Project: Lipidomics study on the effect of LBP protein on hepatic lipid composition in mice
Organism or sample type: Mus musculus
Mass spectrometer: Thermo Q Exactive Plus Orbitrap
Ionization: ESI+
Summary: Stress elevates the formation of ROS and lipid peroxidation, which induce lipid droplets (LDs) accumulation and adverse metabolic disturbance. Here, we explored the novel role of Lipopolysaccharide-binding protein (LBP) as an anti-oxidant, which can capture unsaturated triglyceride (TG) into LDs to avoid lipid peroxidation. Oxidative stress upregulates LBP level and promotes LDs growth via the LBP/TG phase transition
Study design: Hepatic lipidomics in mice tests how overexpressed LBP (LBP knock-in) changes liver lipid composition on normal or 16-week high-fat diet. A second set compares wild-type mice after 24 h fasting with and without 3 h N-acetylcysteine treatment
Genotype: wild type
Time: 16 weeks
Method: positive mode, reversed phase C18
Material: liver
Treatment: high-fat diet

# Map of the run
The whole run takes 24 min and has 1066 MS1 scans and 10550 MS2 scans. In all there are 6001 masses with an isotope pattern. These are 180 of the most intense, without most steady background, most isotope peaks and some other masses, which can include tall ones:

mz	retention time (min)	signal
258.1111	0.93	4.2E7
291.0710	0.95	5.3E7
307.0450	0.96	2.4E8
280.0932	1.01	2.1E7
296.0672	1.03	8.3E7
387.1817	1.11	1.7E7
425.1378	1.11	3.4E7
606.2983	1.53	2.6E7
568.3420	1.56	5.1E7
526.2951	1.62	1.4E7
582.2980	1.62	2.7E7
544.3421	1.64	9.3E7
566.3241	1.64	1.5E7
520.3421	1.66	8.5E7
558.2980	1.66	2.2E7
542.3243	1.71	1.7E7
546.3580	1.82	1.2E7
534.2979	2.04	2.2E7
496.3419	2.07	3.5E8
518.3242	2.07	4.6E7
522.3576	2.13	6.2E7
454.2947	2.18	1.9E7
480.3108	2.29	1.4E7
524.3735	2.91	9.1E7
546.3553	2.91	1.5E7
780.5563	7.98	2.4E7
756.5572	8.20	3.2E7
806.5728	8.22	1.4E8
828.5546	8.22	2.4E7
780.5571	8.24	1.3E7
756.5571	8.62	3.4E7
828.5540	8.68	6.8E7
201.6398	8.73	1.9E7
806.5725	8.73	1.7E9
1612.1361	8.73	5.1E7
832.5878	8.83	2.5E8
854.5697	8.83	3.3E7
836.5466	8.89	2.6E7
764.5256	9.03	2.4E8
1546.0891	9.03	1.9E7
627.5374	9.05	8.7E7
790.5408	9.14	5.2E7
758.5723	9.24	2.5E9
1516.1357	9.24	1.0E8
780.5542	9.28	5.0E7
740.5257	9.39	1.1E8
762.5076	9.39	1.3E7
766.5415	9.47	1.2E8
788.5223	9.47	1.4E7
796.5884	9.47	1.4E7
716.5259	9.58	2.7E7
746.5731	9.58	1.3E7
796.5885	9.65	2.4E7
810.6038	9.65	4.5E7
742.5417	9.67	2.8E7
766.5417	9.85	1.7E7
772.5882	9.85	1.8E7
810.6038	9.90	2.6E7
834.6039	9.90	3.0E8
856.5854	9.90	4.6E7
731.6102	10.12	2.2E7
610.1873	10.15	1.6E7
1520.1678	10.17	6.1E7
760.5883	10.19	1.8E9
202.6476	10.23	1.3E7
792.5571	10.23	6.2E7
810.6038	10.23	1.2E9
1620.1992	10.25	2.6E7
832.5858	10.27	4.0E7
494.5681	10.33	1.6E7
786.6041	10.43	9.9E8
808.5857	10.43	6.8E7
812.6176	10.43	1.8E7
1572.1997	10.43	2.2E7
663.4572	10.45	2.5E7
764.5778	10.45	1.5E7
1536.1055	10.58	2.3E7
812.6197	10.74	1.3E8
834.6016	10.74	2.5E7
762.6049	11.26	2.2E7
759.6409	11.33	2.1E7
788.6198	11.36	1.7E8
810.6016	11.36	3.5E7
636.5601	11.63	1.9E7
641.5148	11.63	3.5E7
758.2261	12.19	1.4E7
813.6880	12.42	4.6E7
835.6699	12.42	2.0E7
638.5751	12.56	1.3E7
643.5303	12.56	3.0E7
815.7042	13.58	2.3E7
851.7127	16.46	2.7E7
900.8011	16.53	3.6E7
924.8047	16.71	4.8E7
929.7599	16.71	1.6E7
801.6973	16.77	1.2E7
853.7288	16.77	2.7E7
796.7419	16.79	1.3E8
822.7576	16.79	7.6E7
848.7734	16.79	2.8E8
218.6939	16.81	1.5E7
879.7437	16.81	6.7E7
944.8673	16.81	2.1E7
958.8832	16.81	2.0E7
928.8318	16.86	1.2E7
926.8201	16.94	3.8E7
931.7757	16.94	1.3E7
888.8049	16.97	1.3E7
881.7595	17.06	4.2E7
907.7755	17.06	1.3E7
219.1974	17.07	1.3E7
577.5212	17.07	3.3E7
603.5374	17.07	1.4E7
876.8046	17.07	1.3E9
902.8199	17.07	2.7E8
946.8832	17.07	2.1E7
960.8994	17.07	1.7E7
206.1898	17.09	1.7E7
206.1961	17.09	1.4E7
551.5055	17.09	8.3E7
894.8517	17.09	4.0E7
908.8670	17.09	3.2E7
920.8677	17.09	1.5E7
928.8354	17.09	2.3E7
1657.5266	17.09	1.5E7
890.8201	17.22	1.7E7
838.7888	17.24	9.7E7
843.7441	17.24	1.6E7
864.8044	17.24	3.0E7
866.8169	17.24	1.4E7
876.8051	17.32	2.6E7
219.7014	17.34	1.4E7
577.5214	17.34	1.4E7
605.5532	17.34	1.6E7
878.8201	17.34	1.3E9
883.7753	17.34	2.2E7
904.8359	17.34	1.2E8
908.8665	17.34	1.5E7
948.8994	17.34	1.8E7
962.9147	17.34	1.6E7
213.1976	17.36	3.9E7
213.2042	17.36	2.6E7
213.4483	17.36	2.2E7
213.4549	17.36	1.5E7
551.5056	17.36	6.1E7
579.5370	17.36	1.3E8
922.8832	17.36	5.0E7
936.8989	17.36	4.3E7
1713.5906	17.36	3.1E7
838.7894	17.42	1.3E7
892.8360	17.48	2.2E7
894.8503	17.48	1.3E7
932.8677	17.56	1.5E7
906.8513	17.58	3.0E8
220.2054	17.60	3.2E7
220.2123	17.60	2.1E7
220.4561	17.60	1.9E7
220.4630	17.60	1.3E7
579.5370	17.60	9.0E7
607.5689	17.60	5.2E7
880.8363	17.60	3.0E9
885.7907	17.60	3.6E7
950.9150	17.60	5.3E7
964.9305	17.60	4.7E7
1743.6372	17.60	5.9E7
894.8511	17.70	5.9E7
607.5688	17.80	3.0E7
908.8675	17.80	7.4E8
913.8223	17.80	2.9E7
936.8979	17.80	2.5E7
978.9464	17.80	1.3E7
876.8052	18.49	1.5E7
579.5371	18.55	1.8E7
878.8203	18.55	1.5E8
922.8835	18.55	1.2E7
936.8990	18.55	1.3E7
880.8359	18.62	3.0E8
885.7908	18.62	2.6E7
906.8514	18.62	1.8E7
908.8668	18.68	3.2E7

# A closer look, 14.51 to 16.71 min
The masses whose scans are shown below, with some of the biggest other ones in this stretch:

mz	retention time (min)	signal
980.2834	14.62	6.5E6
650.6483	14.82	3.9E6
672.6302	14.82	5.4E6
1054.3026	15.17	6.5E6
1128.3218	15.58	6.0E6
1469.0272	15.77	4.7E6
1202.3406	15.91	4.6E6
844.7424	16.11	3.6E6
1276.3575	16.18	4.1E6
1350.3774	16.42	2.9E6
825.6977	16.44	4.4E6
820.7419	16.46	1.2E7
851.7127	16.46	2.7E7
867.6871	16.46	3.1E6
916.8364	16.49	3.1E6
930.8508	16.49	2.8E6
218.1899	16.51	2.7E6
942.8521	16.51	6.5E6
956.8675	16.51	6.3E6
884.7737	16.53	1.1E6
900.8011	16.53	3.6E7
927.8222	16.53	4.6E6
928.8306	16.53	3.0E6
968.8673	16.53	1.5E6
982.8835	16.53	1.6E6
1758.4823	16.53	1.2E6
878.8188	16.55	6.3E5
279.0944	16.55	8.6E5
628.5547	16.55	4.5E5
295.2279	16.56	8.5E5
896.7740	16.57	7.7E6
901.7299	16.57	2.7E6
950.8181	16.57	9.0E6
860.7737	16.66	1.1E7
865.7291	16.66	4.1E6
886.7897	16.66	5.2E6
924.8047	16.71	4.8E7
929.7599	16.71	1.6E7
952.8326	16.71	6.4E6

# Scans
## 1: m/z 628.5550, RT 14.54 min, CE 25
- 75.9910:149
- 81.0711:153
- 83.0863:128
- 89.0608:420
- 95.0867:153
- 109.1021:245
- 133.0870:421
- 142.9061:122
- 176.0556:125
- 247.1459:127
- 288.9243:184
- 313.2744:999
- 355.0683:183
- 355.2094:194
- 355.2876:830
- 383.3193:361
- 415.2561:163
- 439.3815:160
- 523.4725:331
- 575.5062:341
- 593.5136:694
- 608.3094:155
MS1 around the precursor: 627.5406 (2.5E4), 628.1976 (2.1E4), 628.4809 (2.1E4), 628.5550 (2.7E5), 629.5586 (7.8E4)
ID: Level 3: TG 34:0 | C37H70O6 | [M+NH4]+. Sum composition; the individual chains are not resolved.
Peaks: 81.0711 C6H9+; 83.0863 C6H11+; 95.0867 C7H11+; 109.1021 C8H13+; 355.2876 C21H39O4+; 383.3193 C23H43O4+; 439.3815 C27H51O4+; 575.5062 C37H67O4+ (2 H2O + NH3 lost)

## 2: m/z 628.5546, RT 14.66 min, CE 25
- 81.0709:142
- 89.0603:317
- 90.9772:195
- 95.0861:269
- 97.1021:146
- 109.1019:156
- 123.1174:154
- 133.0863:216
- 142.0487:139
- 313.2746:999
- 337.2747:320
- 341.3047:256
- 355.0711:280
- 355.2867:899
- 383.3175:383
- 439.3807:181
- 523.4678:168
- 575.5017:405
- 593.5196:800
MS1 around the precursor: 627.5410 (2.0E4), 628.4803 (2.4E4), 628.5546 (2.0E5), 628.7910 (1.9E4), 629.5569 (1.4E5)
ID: [M+NH4]+ of TG 34:0, C37H70O6 (rule-based lipid annotation). Only the total of carbons and double bonds is known.
Peaks: 81.0709 C6H9+; 95.0861 C7H11+; 97.1021 C7H13+; 109.1019 C8H13+; 123.1174 C9H15+; 355.2867 C21H39O4+; 383.3175 C23H43O4+; 439.3807 C27H51O4+; 593.5196 C37H69O5+ (H2O + NH3 lost)

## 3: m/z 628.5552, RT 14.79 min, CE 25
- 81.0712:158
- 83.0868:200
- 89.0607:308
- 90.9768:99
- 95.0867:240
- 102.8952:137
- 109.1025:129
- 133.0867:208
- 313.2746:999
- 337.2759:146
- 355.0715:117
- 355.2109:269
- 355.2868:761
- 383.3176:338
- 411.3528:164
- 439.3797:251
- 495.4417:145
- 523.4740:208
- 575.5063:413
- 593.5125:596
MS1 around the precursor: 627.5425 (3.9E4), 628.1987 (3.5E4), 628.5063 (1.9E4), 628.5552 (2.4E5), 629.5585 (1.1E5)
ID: Level 3: TG 34:0 | C37H70O6 | [M+NH4]+.
Peaks: 81.0712 C6H9+; 83.0868 C6H11+; 95.0867 C7H11+; 109.1025 C8H13+; 337.2759 C21H37O3+; 355.2868 C21H39O4+; 383.3176 C23H43O4+; 575.5063 C37H67O4+ (2 H2O + NH3 lost)

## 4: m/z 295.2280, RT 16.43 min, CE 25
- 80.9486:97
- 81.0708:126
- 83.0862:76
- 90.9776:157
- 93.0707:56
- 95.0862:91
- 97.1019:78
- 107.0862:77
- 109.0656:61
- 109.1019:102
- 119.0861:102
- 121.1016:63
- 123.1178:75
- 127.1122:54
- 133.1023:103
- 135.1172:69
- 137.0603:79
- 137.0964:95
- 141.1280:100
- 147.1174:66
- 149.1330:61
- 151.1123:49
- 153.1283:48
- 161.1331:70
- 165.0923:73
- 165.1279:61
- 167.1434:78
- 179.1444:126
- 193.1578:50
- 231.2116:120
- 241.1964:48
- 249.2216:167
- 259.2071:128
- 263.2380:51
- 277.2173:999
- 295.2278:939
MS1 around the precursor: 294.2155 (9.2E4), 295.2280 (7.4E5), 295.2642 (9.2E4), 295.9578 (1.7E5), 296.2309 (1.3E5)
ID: Ion formula C18H31O3+; adduct and structure open. (p = 1.00).
Peaks: 81.0708 C6H9+; 83.0862 C6H11+; 93.0707 C7H9+; 95.0862 C7H11+; 97.1019 C7H13+; 107.0862 C8H11+; 109.0656 C7H9O+; 109.1019 C8H13+; 119.0861 C9H11+; 121.1016 C9H13+; 123.1178 C9H15+; 127.1122 C8H15O+; 133.1023 C10H13+; 135.1172 C10H15+; 137.0603 C8H9O2+; 137.0964 C9H13O+; 141.1280 C9H17O+; 147.1174 C11H15+; 149.1330 C11H17+; 151.1123 C10H15O+; 153.1283 C10H17O+; 161.1331 C12H17+; 165.0923 C10H13O2+; 165.1279 C11H17O+; 167.1434 C11H19O+; 179.1444 C12H19O+; 241.1964 C18H25+ (3 H2O lost); 259.2071 C18H27O+ (2 H2O lost); 277.2173 C18H29O2+ (H2O lost); 295.2278 C18H31O3+ (precursor)

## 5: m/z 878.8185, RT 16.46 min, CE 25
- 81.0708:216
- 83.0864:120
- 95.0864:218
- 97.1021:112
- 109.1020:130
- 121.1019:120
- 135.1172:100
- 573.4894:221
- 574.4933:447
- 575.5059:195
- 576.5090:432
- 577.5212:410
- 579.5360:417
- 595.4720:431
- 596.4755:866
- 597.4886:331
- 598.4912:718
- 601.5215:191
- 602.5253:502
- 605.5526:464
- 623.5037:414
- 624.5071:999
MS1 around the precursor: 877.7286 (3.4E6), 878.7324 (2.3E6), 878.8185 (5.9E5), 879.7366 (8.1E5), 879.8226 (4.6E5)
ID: Ion formula probably C55H108NO6+. This scan alone may not settle the call. The spectrum may be mixed.

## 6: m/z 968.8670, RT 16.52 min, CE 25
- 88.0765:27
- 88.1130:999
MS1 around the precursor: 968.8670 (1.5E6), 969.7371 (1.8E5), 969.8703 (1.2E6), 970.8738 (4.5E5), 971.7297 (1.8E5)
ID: Ion formula probably C62H114NO6+. (p = 0.75) Likely class: Glycerolipids.

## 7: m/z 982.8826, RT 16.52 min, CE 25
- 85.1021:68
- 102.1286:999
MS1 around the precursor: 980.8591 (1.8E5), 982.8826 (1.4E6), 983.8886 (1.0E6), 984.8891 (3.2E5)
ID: Ion formula probably C63H116NO6+. (p = 0.68).
Peaks: 85.1021 C6H13+

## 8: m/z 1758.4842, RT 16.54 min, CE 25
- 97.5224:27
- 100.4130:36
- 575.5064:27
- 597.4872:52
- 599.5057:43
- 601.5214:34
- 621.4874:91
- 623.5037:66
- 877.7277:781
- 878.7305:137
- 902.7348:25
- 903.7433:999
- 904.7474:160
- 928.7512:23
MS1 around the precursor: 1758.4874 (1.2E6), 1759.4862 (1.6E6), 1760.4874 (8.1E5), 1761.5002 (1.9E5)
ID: Ion formula probably C114H197O12+. This ion alone may not settle the call. Some main peaks are unassigned, so the spectrum may be mixed.

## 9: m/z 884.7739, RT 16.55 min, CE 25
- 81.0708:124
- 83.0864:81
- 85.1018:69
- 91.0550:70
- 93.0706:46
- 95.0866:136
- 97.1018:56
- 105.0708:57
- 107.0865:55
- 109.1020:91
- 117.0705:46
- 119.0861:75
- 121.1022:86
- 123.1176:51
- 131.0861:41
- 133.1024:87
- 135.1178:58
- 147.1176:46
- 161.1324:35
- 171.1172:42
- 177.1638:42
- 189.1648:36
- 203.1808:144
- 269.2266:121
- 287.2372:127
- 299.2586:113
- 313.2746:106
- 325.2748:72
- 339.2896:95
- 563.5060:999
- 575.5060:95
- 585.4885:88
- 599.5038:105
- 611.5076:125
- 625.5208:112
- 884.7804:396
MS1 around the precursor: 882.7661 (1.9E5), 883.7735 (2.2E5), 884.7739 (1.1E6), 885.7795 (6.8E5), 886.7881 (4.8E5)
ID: Level 3: TG 53:5 | C56H98O6 | [M+NH4]+. Only the total of carbons and double bonds is known.
Peaks: 81.0708 C6H9+; 83.0864 C6H11+; 85.1018 C6H13+; 91.0550 C7H7+; 93.0706 C7H9+; 95.0866 C7H11+; 97.1018 C7H13+; 105.0708 C8H9+; 107.0865 C8H11+; 109.1020 C8H13+; 117.0705 C9H9+; 119.0861 C9H11+; 121.1022 C9H13+; 123.1176 C9H15+; 131.0861 C10H11+; 133.1024 C10H13+; 135.1178 C10H15+; 147.1176 C11H15+; 203.1808 C15H23+; 563.5060 C36H67O4+; 575.5060 C37H67O4+; 611.5076 C40H67O4+; 884.7804 C56H102NO6+ (precursor)

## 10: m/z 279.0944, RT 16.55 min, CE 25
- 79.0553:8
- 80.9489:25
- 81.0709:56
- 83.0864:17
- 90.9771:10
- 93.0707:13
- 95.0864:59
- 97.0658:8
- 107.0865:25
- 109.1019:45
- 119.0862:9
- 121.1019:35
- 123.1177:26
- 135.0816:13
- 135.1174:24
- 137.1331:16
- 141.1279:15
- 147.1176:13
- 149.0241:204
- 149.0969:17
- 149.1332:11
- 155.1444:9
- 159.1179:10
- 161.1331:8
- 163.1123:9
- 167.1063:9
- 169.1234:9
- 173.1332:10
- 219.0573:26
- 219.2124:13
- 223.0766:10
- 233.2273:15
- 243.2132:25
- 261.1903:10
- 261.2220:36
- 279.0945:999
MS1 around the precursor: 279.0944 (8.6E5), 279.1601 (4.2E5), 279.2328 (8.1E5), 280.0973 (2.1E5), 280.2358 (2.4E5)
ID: Ion formula probably C18H16OP+. The spectrum may be mixed.

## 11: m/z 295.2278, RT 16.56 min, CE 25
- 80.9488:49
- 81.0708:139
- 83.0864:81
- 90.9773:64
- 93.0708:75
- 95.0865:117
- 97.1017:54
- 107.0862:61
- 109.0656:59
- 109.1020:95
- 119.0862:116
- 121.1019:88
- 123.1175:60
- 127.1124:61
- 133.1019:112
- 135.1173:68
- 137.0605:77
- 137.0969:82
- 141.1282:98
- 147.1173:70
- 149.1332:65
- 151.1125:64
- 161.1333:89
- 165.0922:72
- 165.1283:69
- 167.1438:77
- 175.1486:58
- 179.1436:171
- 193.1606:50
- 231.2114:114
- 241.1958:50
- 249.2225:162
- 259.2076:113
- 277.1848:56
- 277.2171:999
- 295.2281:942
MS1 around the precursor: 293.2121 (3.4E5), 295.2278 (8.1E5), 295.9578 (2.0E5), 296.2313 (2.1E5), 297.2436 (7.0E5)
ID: Likely formula C18H30O3 ([M+H]+, ion C18H31O3+).

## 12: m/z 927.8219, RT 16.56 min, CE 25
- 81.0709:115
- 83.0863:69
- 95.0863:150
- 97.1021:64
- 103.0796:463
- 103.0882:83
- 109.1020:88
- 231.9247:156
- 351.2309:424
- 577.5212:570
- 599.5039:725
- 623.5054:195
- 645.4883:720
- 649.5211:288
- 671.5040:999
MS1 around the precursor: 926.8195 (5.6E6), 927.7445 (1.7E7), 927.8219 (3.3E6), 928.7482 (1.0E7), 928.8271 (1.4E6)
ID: Ion formula C59H108NO6+; adduct and structure open. The selected precursor is its M+1 isotope peak. The spectrum may be mixed.

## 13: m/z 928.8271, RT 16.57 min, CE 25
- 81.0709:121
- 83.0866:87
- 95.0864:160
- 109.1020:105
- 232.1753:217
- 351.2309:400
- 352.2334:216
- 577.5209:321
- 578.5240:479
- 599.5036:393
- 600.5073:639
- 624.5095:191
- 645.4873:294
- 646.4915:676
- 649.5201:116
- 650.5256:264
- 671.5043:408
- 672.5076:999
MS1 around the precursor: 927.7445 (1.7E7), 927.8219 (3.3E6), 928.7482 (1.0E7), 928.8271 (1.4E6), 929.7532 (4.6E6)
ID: Ion formula probably C59H108NO6+. The selected precursor is its M+2 isotope peak. The spectrum may be mixed.

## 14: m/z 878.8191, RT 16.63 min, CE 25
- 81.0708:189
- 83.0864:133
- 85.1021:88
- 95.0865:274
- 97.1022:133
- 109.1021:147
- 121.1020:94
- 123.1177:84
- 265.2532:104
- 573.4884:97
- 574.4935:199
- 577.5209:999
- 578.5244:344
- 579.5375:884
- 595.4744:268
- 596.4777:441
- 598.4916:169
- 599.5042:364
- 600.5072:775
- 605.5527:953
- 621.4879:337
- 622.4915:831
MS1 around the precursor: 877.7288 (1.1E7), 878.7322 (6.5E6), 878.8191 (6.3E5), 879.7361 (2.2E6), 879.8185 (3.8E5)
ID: Ion formula C55H108NO6+; adduct and structure open. The spectrum may be mixed.

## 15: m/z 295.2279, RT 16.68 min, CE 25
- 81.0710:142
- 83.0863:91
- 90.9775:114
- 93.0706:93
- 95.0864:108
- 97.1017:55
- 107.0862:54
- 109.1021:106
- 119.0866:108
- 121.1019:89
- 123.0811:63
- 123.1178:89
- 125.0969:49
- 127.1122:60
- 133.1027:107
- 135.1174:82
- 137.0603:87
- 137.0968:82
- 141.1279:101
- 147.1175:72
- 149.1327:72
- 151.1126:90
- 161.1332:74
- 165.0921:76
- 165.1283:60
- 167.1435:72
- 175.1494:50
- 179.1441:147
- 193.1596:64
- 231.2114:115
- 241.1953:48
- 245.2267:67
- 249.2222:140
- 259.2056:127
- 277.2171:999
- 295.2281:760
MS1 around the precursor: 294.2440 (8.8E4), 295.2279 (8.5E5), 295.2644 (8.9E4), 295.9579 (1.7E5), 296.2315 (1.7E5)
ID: Likely formula C18H30O3 ([M+H]+, ion C18H31O3+).

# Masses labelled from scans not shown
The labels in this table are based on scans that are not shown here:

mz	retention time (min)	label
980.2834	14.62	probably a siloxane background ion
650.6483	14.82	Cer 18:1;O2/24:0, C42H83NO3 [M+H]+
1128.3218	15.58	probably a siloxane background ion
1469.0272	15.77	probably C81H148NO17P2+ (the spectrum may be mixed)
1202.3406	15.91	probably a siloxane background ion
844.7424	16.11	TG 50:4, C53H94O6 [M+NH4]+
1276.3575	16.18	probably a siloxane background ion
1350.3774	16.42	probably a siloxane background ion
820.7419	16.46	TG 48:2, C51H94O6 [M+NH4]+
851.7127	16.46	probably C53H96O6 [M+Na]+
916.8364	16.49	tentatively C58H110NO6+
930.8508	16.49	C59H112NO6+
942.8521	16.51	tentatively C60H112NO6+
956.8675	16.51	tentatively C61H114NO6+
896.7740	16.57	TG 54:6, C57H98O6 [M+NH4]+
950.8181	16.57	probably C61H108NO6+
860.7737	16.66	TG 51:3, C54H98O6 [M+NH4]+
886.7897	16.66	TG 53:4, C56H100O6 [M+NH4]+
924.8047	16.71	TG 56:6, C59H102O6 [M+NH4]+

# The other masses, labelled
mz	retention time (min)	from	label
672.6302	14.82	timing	probably [M+Na]+ of the molecule that gives 650.6483 (Cer 18:1;O2/24:0)
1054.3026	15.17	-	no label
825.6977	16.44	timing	probably [M+Na]+ of the molecule that gives 820.7419 (TG 48:2)
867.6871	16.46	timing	probably [M+K]+ of the molecule that gives 851.7127 (C53H96O6)
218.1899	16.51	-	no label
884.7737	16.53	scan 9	TG 53:5, C56H98O6 [M+NH4]+
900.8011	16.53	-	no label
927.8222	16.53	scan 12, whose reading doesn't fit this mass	no label
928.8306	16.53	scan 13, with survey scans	probably an isotope peak of 927.8222
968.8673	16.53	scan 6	tentatively C62H114NO6+
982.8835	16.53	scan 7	tentatively C63H116NO6+
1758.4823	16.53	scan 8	tentatively C114H197O12+ (the spectrum may be mixed)
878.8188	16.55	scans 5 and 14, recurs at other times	tentatively C55H108NO6+ (the spectrum may be mixed) (perhaps background, or a peak's tail)
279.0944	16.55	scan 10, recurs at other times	tentatively C18H16OP+ (the spectrum may be mixed) (perhaps background, or a peak's tail)
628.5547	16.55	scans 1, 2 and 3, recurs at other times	TG 34:0, C37H70O6 [M+NH4]+ (perhaps background, or a peak's tail)
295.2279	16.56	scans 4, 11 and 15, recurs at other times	probably C18H30O3 [M+H]+ (perhaps background, or a peak's tail)
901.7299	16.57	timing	probably [M+Na]+ of the molecule that gives 896.7740 (TG 54:6)
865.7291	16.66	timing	probably [M+Na]+ of the molecule that gives 860.7737 (TG 51:3)
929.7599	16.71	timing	probably [M+Na]+ of the molecule that gives 924.8047 (TG 56:6)
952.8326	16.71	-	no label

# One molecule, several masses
- At 14.82 min, 2 masses probably come from one molecule, Cer 18:1;O2/24:0 (C42H83NO3): 650.6483 [M+H]+ and 672.6302 [M+Na]+.
- At 16.46 min, 2 masses probably come from one molecule, TG 48:2 (C51H94O6): 820.7419 [M+NH4]+ and 825.6977 [M+Na]+.
- At 16.46 min, 2 masses probably come from one molecule, C53H96O6: 851.7127 [M+Na]+ and 867.6871 [M+K]+.
- At 16.57 min, 2 masses probably come from one molecule, TG 54:6 (C57H98O6): 896.7740 [M+NH4]+ and 901.7299 [M+Na]+.
- At 16.66 min, 2 masses probably come from one molecule, TG 51:3 (C54H98O6): 860.7737 [M+NH4]+ and 865.7291 [M+Na]+.
- At 16.71 min, 2 masses probably come from one molecule, TG 56:6 (C59H102O6): 924.8047 [M+NH4]+ and 929.7599 [M+Na]+.